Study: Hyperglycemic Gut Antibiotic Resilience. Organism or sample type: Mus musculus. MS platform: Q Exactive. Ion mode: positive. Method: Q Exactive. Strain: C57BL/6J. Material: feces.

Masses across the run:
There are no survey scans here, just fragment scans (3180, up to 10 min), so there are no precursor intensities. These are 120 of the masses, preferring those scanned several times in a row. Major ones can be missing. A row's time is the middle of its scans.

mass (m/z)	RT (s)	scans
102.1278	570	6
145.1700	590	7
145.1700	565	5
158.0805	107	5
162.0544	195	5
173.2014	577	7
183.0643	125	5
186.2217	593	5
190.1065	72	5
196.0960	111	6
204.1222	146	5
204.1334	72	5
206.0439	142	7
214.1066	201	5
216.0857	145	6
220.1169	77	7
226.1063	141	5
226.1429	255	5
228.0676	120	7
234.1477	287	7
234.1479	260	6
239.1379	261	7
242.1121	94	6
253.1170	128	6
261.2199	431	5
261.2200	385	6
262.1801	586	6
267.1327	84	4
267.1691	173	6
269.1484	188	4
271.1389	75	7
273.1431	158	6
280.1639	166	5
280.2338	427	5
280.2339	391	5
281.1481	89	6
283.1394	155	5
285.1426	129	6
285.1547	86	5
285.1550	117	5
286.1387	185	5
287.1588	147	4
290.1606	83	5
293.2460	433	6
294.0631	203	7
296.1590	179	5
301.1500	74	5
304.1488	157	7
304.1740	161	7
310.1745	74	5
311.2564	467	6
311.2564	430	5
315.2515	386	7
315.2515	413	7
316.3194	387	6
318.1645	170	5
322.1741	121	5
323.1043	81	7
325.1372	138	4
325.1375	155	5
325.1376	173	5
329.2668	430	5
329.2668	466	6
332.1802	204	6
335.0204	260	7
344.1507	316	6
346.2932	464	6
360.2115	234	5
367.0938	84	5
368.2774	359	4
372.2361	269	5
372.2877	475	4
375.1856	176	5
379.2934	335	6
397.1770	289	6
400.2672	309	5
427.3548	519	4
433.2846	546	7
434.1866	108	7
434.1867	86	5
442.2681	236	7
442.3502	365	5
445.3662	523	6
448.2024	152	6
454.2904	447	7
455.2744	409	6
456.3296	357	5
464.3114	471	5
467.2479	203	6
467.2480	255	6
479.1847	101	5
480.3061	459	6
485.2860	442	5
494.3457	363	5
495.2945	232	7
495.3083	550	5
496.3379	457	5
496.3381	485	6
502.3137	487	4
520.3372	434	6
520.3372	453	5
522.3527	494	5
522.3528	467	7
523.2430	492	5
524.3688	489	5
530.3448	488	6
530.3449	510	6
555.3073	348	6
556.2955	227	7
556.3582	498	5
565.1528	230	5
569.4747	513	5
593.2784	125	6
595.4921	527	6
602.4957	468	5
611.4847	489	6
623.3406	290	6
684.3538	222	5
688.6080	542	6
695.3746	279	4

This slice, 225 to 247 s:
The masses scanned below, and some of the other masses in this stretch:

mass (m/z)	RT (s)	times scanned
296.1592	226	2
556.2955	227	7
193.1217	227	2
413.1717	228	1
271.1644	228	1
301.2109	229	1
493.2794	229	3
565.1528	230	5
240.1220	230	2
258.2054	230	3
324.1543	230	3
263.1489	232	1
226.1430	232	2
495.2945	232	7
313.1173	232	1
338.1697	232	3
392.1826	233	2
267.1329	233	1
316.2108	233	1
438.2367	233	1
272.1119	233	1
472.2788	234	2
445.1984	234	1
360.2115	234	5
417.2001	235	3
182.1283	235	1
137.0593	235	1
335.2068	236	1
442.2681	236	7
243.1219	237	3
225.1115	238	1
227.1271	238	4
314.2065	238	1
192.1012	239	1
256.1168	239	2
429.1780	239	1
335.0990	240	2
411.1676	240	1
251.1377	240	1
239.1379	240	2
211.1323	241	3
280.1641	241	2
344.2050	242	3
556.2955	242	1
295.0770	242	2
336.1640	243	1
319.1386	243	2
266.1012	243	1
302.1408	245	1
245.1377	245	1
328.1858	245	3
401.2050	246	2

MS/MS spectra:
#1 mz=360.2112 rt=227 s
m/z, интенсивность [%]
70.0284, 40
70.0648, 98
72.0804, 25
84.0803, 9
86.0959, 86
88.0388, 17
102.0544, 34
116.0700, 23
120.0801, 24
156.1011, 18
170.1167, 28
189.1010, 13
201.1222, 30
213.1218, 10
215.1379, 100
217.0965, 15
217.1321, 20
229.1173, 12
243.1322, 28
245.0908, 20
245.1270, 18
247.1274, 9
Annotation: C16H30N3O6+; most likely C16H29N3O6 as [M+H]+. No structure assigned. Estimated probability 0.76.
Peaks:
70.0284 = C3H4NO+
70.0648 = C4H8N+
72.0804 = C4H10N+
84.0803 = C5H10N+
86.0959 = C5H12N+
88.0388 = C3H6NO2+
102.0544 = C4H8NO2+
116.0700 = C5H10NO2+
120.0801 = C8H10N+
156.1011 = C8H14NO2+
170.1167 = C9H16NO2+ loss of C7H14N2O4
189.1010 = C11H13N2O+
201.1222 = C9H17N2O3+ loss of C7H13NO3
213.1218 = C10H17N2O3+ loss of C6H13NO3
215.1379 = C10H19N2O3+ loss of C6H11NO3
217.1321 = C13H17N2O+
229.1173 = C10H17N2O4+ loss of C6H13NO2
243.1322 = C11H19N2O4+ loss of C5H11NO2
245.1270 = C14H17N2O2+
247.1274 = C10H19N2O5+ loss of C6H11NO

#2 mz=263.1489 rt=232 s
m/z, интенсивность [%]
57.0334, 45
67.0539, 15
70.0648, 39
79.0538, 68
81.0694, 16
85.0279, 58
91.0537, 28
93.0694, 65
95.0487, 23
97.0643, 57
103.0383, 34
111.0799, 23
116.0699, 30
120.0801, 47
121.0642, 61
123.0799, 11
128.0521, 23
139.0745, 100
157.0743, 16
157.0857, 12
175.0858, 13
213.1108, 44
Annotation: Small ions: 120.0801 C8H10N+, 116.0699 C5H10NO2+, 111.0799 C7H11O+, 103.0383 C4H7O3+, 97.0643 C6H9O+, 85.0279 C4H5O2+, 81.0694 C6H9+, 70.0648 C4H8N+, 67.0539 C5H7+, 57.0334 C3H5O+. Often a marker: 120.0801 (phenylalanine immonium), 70.0648 (proline immonium); isomers are possible. Candidate ion formulas, none certain: C13H19N4O2+, score 0.09.

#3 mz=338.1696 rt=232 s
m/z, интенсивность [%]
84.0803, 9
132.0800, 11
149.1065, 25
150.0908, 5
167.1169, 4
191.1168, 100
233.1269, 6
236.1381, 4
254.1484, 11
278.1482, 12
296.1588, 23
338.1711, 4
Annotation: Ion formula C16H24N3O5+; adduct and structure open. Estimated probability 0.94.
Peaks:
84.0803 = C5H10N+
132.0800 = C9H10N+
149.1065 = C9H13N2+ loss of C7H11NO5
150.0908 = C9H12NO+ loss of C7H12N2O4
191.1168 = C11H15N2O+ loss of C5H9NO4
233.1269 = C13H17N2O2+ loss of C3H7NO3
254.1484 = C12H20N3O3+ loss of C4H4O2
278.1482 = C14H20N3O3+ loss of C2H4O2
296.1588 = C14H22N3O4+ loss of C2H2O
338.1711 = C16H24N3O5+ precursor

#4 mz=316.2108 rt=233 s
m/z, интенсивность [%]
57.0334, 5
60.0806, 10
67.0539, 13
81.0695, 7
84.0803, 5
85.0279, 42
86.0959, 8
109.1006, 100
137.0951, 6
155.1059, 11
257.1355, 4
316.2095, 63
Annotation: Level 3: CAR 9:1;O | C16H29NO5 | [M+H]+.
Peaks:
57.0334 = C3H5O+
60.0806 = C3H10N+
67.0539 = C5H7+
81.0695 = C6H9+
84.0803 = C5H10N+
85.0279 = C4H5O2+
86.0959 = C5H12N+
109.1006 = C8H13+
137.0951 = C9H13O+ loss of C7H17NO4
155.1059 = C9H15O2+ loss of C7H15NO3
316.2095 = C16H30NO5+ precursor

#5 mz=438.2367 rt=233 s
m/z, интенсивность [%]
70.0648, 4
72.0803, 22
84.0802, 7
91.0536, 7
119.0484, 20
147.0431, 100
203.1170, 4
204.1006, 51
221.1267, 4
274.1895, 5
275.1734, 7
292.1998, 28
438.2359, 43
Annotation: Formula C25H31N3O4, ion [M+H]+. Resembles Dicoumaroyl Spermidine (C(CCNCCCCNC(=O)C=Cc1ccc(O)cc1)NC(=O)C=Cc1ccc(O)cc1) but not peak for peak; possibly an isomer.
Peaks:
72.0803 = C4H10N+
119.0484 = C8H7O+
147.0431 = C9H7O2+
203.1170 = C12H15N2O+
204.1006 = C12H14NO2+
221.1267 = C12H17N2O2+
274.1895 = C16H24N3O+ loss of C9H8O3
275.1734 = C16H23N2O2+ loss of C9H9NO2
292.1998 = C16H26N3O2+ loss of C9H6O2
438.2359 = C25H32N3O4+ precursor

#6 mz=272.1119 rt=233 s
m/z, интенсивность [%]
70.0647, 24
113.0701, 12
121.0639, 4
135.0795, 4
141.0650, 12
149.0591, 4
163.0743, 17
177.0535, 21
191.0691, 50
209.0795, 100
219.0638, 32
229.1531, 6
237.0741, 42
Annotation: Ion formula C12H18NO6+; adduct and structure open. Estimated probability 0.98.
Peaks:
121.0639 = C8H9O+ loss of C4H9NO5
135.0795 = C9H11O+ loss of C3H7NO5
149.0591 = C9H9O2+ loss of C3H9NO4
163.0743 = C10H11O2+ loss of C2H7NO4
177.0535 = C10H9O3+
191.0691 = C11H11O3+
209.0795 = C11H13O4+ loss of CH5NO2
219.0638 = C12H11O4+ loss of 2 H2O + NH3
237.0741 = C12H13O5+ loss of H2O + NH3

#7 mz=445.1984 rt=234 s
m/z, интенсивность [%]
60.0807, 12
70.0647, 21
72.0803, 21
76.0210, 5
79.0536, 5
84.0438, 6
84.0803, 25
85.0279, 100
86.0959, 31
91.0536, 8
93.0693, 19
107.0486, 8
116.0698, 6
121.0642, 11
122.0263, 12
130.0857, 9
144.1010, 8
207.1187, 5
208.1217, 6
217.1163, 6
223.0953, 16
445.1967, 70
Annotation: C20H33N2O7S+; most likely C20H32N2O7S as [M+H]+. No structure assigned. Estimated probability 0.77.
Chance of each structure for C20H32N2O7S [M+H]+:
CC=CC=CC(CC(=O)OC(CC(=O)[O-])C[N+](C)(C)C)SCC(NC(C)=O)C(=O)O (in silico) 13%
not listed 87%
Peaks:
60.0807 = C3H10N+
70.0647 = C4H8N+
72.0803 = C4H10N+
76.0210 = C2H6NS+
79.0536 = C6H7+
84.0438 = C4H6NO+
84.0803 = C5H10N+
85.0279 = C4H5O2+
86.0959 = C5H12N+
91.0536 = C7H7+
93.0693 = C7H9+
107.0486 = C7H7O+
116.0698 = C5H10NO2+
121.0642 = C8H9O+
122.0263 = C3H8NO2S+
130.0857 = C6H12NO2+
144.1010 = C7H14NO2+
207.1187 = C13H19S+
217.1163 = C9H17N2O4+
223.0953 = C12H15O4+
445.1967 = C20H33N2O7S+ precursor

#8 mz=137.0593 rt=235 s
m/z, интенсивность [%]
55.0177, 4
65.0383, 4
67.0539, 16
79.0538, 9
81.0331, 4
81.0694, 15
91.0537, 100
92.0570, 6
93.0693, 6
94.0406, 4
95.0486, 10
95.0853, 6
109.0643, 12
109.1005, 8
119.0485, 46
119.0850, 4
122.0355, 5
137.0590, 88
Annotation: Ion formula C8H9O2+; adduct and structure open. Estimated probability 1.00.
Peaks:
65.0383 = C5H5+ loss of C3H4O2
67.0539 = C5H7+ loss of C3H2O2
79.0538 = C6H7+ loss of C2H2O2
81.0694 = C6H9+ loss of C2O2
91.0537 = C7H7+ loss of CH2O2
93.0693 = C7H9+ loss of CO2
95.0486 = C6H7O+ loss of C2H2O
109.0643 = C7H9O+ loss of CO
119.0485 = C8H7O+ loss of H2O
137.0590 = C8H9O2+ precursor

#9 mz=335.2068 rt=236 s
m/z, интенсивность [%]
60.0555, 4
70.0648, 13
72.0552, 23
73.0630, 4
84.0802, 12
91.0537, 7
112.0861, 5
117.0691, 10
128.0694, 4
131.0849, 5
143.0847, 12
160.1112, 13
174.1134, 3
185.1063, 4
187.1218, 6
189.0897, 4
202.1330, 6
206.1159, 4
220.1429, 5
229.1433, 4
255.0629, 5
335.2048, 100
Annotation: C17H27N4O3+; most likely C17H26N4O3 as [M+H]+. No structure assigned. Estimated probability 0.75.
Peaks:
70.0648 = C4H8N+
84.0802 = C5H10N+
91.0537 = C7H7+
112.0861 = C5H10N3+
117.0691 = C9H9+
128.0694 = C6H10NO2+
131.0849 = C10H11+
143.0847 = C11H11+ loss of C6H16N4O3
160.1112 = C11H14N+ loss of C6H13N3O3
174.1134 = C11H14N2+•
185.1063 = C12H13N2+ loss of C5H14N2O3
187.1218 = C12H15N2+ loss of C5H12N2O3
189.0897 = C12H13O2+ loss of C5H14N4O
202.1330 = C12H16N3+ loss of C5H11NO3
206.1159 = C12H16NO2+ loss of C5H11N3O
220.1429 = C12H18N3O+ loss of C5H9NO2
229.1433 = C13H17N4+ loss of C4H10O3
335.2048 = C17H27N4O3+ precursor

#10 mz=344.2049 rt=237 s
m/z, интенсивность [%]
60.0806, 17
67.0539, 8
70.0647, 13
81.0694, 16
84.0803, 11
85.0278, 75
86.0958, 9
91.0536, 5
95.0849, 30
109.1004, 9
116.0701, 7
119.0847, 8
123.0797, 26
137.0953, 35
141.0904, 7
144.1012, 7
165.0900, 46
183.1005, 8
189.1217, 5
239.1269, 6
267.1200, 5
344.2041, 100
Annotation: Lipid: CAR 10:2;O2 (C17H29NO6, [M+H]+).
Peaks:
60.0806 = C3H10N+
67.0539 = C5H7+
70.0647 = C4H8N+
81.0694 = C6H9+
84.0803 = C5H10N+
85.0278 = C4H5O2+
86.0958 = C5H12N+
91.0536 = C7H7+
95.0849 = C7H11+
109.1004 = C8H13+
116.0701 = C5H10NO2+
119.0847 = C9H11+
123.0797 = C8H11O+
137.0953 = C9H13O+
141.0904 = C8H13O2+
144.1012 = C7H14NO2+
165.0900 = C10H13O2+ loss of C7H17NO4
183.1005 = C10H15O3+ loss of C7H15NO3
239.1269 = C13H19O4+ loss of C4H11NO2
344.2041 = C17H30NO6+ precursor

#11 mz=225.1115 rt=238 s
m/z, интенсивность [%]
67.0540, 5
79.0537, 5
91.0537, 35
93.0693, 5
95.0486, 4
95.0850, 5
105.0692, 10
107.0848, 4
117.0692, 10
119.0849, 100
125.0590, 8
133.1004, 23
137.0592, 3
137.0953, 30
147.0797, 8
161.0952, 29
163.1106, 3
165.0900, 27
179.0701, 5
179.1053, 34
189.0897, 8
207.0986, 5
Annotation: Ion formula C12H17O4+; adduct and structure open. Estimated probability 1.00.
Peaks:
67.0540 = C5H7+ loss of C7H10O4
79.0537 = C6H7+ loss of C6H10O4
91.0537 = C7H7+ loss of C5H10O4
93.0693 = C7H9+ loss of C5H8O4
95.0850 = C7H11+ loss of C5H6O4
105.0692 = C8H9+ loss of C4H8O4
107.0848 = C8H11+ loss of C4H6O4
117.0692 = C9H9+ loss of C3H8O4
119.0849 = C9H11+ loss of C3H6O4
125.0590 = C7H9O2+ loss of C5H8O2
133.1004 = C10H13+ loss of C2H4O4
137.0953 = C9H13O+ loss of C3H4O3
147.0797 = C10H11O+ loss of C2H6O3
161.0952 = C11H13O+ loss of CH2O2 + H2O
165.0900 = C10H13O2+ loss of C2H4O2
179.0701 = C10H11O3+ loss of C2H6O
179.1053 = C11H15O2+ loss of CH2O2
189.0897 = C12H13O2+ loss of 2 H2O

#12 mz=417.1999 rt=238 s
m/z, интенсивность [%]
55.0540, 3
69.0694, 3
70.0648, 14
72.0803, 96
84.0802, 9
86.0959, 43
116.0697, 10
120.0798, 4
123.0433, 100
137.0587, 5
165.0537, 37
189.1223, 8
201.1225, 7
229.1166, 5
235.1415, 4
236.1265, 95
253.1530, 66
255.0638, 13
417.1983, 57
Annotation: C22H29N2O6+; most likely C22H28N2O6 as [M+H]+. No structure assigned. Estimated probability 0.98. Likely class: Phenols.
Chance of each structure for C22H28N2O6 [M+H]+:
O=C(CCc1ccc(O)c(O)c1)NCCCCNC(=O)CCc1ccc(O)c(O)c1 (in silico) 20%
O=C(CCc1ccc(O)cc1O)NCCCCNC(=O)CCc1ccc(O)cc1O 4%
not listed 76%
Peaks:
70.0648 = C4H8N+
72.0803 = C4H10N+
84.0802 = C5H10N+
86.0959 = C5H12N+
116.0697 = C5H10NO2+
120.0798 = C8H10N+
123.0433 = C7H7O2+
137.0587 = C8H9O2+
165.0537 = C9H9O3+
189.1223 = C8H17N2O3+
201.1225 = C9H17N2O3+
229.1166 = C10H17N2O4+ loss of C12H12O2
236.1265 = C13H18NO3+ loss of C9H11NO3
253.1530 = C13H21N2O3+ loss of C9H8O3
255.0638 = C15H11O4+ loss of C7H18N2O2
417.1983 = C22H29N2O6+ precursor

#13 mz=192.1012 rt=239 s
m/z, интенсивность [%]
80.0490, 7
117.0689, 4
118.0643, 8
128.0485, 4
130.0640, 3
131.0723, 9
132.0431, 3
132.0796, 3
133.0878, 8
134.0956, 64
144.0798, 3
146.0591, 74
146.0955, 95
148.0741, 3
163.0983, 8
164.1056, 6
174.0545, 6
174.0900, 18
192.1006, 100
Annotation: Ion formula C11H14NO2+; adduct and structure open. Estimated probability 0.98.
Peaks:
80.0490 = C5H6N+ loss of C6H8O2
118.0643 = C8H8N+ loss of C3H6O2
134.0956 = C9H12N+ loss of C2H2O2
146.0591 = C9H8NO+ loss of C2H6O
146.0955 = C10H12N+ loss of CH2O2
164.1056 = C10H14NO+ loss of CO
174.0900 = C11H12NO+ loss of H2O
192.1006 = C11H14NO2+ precursor

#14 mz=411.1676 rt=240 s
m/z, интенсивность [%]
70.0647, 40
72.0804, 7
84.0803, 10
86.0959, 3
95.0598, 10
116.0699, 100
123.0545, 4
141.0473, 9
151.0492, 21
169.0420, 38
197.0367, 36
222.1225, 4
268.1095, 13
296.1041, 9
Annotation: Small ions: 116.0699 C5H10NO2+, 95.0598 C5H7N2+, 84.0803 C5H10N+, 72.0804 C4H10N+, 70.0647 C4H8N+. Often a marker: 70.0647 (proline immonium); isomers are possible. Candidate ion formulas, none certain: C18H27N4O5S+, score 0.32.

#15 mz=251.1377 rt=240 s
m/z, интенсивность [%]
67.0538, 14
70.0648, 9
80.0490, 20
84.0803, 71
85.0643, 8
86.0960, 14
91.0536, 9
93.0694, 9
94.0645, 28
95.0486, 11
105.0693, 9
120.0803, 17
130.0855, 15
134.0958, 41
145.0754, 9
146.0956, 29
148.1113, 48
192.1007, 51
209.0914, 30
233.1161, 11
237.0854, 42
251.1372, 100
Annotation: Ion formula probably C13H19N2O3+. Estimated probability 0.78.
Peaks:
67.0538 = C5H7+ loss of C8H12N2O3
70.0648 = C4H8N+ loss of C9H11NO3
80.0490 = C5H6N+ loss of C8H13NO3
84.0803 = C5H10N+ loss of C8H9NO3
85.0643 = C5H9O+ loss of C8H10N2O2
86.0960 = C5H12N+ loss of C8H7NO3
91.0536 = C7H7+ loss of C6H12N2O3
93.0694 = C7H9+ loss of C6H10N2O3
94.0645 = C6H8N+ loss of C7H11NO3
95.0486 = C6H7O+ loss of C7H12N2O2
105.0693 = C8H9+ loss of C5H10N2O3
120.0803 = C8H10N+ loss of C5H9NO3
130.0855 = C6H12NO2+ loss of C7H7NO
134.0958 = C9H12N+ loss of C4H7NO3
145.0754 = C9H9N2+ loss of C4H10O3
146.0956 = C10H12N+ loss of C3H7NO3
148.1113 = C10H14N+ loss of C3H5NO3
192.1007 = C11H14NO2+ loss of C2H5NO
209.0914 = C10H13N2O3+ loss of C3H6
251.1372 = C13H19N2O3+ precursor

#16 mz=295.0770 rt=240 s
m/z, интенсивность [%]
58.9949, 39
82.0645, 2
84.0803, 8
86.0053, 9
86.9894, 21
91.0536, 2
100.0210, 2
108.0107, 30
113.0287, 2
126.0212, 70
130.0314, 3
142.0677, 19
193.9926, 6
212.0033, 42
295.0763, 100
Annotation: C10H19N2O4S2+; most likely C10H18N2O4S2 as [M+H]+. No structure assigned. Estimated probability 0.80.
Chance of each structure for C10H18N2O4S2 [M+H]+:
CCC(C)C1=NC(C(=O)NCCS(=O)(=O)O)CS1 49%
not listed 51%
Peaks:
58.9949 = C2H3S+
84.0803 = C5H10N+
86.0053 = C3H4NS+
86.9894 = C3H3OS+
108.0107 = C2H6NO2S+ loss of C8H13NO2S
126.0212 = C2H8NO3S+ loss of C8H11NOS
142.0677 = C7H12NS+ loss of C3H7NO4S
193.9926 = C5H8NO3S2+ loss of C5H11NO
212.0033 = C5H10NO4S2+ loss of C5H9N
295.0763 = C10H19N2O4S2+ precursor

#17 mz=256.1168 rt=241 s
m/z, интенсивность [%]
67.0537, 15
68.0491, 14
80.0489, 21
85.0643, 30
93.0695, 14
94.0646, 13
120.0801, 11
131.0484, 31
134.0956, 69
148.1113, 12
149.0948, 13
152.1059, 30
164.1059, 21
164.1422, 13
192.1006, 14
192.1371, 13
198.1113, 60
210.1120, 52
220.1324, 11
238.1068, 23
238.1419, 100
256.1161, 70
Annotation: Ion formula probably C12H18NO5+. Estimated probability 0.67.
Peaks:
67.0537 = C5H7+ loss of C7H11NO5
68.0491 = C4H6N+ loss of C8H12O5
80.0489 = C5H6N+ loss of C7H12O5
85.0643 = C5H9O+ loss of C7H9NO4
93.0695 = C7H9+ loss of C5H9NO5
94.0646 = C6H8N+ loss of C6H10O5
120.0801 = C8H10N+ loss of C4H8O5
131.0484 = C9H7O+
134.0956 = C9H12N+ loss of C3H6O5
148.1113 = C10H14N+ loss of C2H4O5
149.0948 = C10H13O+ loss of C2H5NO4
152.1059 = C9H14NO+ loss of C3H4O4
164.1059 = C10H14NO+ loss of C2H4O4
192.1006 = C11H14NO2+ loss of CH2O2 + H2O
198.1113 = C10H16NO3+ loss of C2H2O2
210.1120 = C11H16NO3+ loss of CH2O2
238.1068 = C12H16NO4+ loss of H2O
256.1161 = C12H18NO5+ precursor

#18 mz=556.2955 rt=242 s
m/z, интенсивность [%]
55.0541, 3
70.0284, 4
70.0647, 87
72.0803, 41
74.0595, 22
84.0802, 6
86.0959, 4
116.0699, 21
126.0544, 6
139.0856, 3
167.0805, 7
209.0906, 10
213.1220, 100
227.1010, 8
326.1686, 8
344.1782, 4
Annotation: C25H42N5O9+; most likely C25H41N5O9 as [M+H]+. No structure assigned. Estimated probability 0.99.
Chance of each structure for C25H41N5O9 [M+H]+:
CC(=O)NC(C(=O)NC(C(=O)NC(C(=O)N1CCCC1C(=O)N1CCCC1C(=O)O)C(C)C)C(C)O)C(C)O (in silico) 20%
not listed 80%
Peaks:
70.0647 = C4H8N+
72.0803 = C4H10N+
74.0595 = C3H8NO+
84.0802 = C5H10N+
86.0959 = C5H12N+
116.0699 = C5H10NO2+
126.0544 = C6H8NO2+
167.0805 = C8H11N2O2+
209.0906 = C10H13N2O3+
213.1220 = C10H17N2O3+
227.1010 = C10H15N2O4+
326.1686 = C15H24N3O5+

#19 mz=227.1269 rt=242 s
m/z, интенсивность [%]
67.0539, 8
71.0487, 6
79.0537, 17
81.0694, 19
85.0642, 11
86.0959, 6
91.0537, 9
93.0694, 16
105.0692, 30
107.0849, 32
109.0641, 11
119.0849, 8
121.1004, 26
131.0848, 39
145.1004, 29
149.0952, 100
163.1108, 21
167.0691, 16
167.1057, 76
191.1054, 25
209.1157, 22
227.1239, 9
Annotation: Ion formula C12H19O4+; adduct and structure open. Estimated probability 1.00.
Peaks:
67.0539 = C5H7+ loss of C7H12O4
71.0487 = C4H7O+ loss of C8H12O3
79.0537 = C6H7+ loss of C6H12O4
81.0694 = C6H9+ loss of C6H10O4
85.0642 = C5H9O+ loss of C7H10O3
91.0537 = C7H7+ loss of C5H12O4
93.0694 = C7H9+ loss of C5H10O4
105.0692 = C8H9+ loss of C4H10O4
107.0849 = C8H11+ loss of C4H8O4
109.0641 = C7H9O+ loss of C5H10O3
119.0849 = C9H11+ loss of C3H8O4
121.1004 = C9H13+ loss of C3H6O4
131.0848 = C10H11+
145.1004 = C11H13+
149.0952 = C10H13O+ loss of C2H6O3
163.1108 = C11H15O+ loss of CH2O2 + H2O
167.0691 = C9H11O3+ loss of C3H8O
167.1057 = C10H15O2+ loss of C2H4O2
191.1054 = C12H15O2+ loss of 2 H2O
209.1157 = C12H17O3+ loss of H2O
227.1239 = C12H19O4+ precursor

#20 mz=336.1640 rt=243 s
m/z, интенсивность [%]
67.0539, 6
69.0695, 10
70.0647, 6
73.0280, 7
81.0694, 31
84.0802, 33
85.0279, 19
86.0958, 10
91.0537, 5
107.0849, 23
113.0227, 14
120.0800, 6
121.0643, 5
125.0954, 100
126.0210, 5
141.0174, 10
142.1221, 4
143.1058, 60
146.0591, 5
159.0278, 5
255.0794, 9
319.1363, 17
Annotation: Ion formula C14H26NO8+; adduct and structure open. Estimated probability 1.00.
Peaks:
67.0539 = C5H7+
69.0695 = C5H9+
73.0280 = C3H5O2+
81.0694 = C6H9+
85.0279 = C4H5O2+
91.0537 = C7H7+
107.0849 = C8H11+
113.0227 = C5H5O3+
121.0643 = C8H9O+
125.0954 = C8H13O+
141.0174 = C6H5O4+
143.1058 = C8H15O2+ loss of C6H11NO6
159.0278 = C6H7O5+ loss of C8H19NO3
319.1363 = C14H23O8+ loss of NH3

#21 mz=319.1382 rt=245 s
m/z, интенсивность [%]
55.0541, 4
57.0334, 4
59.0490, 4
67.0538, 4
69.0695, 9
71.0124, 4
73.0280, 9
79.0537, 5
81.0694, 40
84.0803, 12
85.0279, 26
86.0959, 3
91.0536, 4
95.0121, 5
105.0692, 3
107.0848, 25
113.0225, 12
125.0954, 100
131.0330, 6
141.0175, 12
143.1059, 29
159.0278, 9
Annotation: Candidate ion formulas, none certain: C15H19N4O4+, score 0.60. Top candidate: [M+H]+ of C15H18N4O4. Assuming C15H19N4O4+: peaks explained: 143.1059 C8H15O2+, 141.0175 C6H5O4+, 131.0330 C5H7O4+, 125.0954 C8H13O+, 113.0225 C5H5O3+, 107.0848 C8H11+, 95.0121 C5H3O2+, 91.0536 C7H7+, 85.0279 C4H5O2+, 84.0803 C5H10N+, 81.0694 C6H9+, 79.0537 C6H7+, 73.0280 C3H5O2+, 69.0695 C5H9+, 55.0541 C4H7+.

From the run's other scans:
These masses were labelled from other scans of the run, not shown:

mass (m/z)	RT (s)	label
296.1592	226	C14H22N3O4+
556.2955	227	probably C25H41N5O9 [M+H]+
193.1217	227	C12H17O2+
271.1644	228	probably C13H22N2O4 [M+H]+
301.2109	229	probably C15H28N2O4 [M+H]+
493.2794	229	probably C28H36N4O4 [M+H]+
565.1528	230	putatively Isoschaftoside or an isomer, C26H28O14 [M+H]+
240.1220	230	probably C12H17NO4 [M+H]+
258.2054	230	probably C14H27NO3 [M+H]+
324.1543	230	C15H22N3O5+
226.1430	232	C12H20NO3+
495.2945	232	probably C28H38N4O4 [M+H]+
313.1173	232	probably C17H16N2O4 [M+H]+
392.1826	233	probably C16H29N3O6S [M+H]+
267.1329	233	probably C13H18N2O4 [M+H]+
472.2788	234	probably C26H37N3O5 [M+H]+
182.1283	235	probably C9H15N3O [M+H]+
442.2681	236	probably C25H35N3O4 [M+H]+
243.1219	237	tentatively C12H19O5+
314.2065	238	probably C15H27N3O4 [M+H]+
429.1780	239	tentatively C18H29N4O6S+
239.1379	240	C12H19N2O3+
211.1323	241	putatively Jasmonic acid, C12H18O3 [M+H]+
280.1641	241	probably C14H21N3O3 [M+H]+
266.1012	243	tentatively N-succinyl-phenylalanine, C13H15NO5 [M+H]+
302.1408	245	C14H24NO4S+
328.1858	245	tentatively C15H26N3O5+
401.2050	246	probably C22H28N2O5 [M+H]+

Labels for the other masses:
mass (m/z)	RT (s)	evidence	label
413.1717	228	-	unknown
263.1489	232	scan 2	unknown
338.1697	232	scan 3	C16H24N3O5+
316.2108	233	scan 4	CAR 9:1;O, C16H29NO5 [M+H]+
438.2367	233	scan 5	tentatively Dicoumaroyl Spermidine or an isomer, C25H31N3O4 [M+H]+
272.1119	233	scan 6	C12H18NO6+
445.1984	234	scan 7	probably C20H32N2O7S [M+H]+
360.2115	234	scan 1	probably C16H29N3O6 [M+H]+
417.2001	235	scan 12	probably C22H28N2O6 [M+H]+
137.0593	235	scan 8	C8H9O2+
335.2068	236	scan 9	probably C17H26N4O3 [M+H]+
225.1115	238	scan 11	C12H17O4+
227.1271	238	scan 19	C12H19O4+
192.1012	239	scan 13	C11H14NO2+
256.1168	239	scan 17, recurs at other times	tentatively C12H18NO5+ (perhaps background, or a peak's tail)
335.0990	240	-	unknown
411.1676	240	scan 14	unknown
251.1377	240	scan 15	tentatively C13H19N2O3+
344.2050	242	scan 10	CAR 10:2;O2, C17H29NO6 [M+H]+
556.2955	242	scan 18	probably C25H41N5O9 [M+H]+
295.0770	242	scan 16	probably C10H18N2O4S2 [M+H]+
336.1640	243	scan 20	C14H26NO8+
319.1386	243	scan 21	unknown
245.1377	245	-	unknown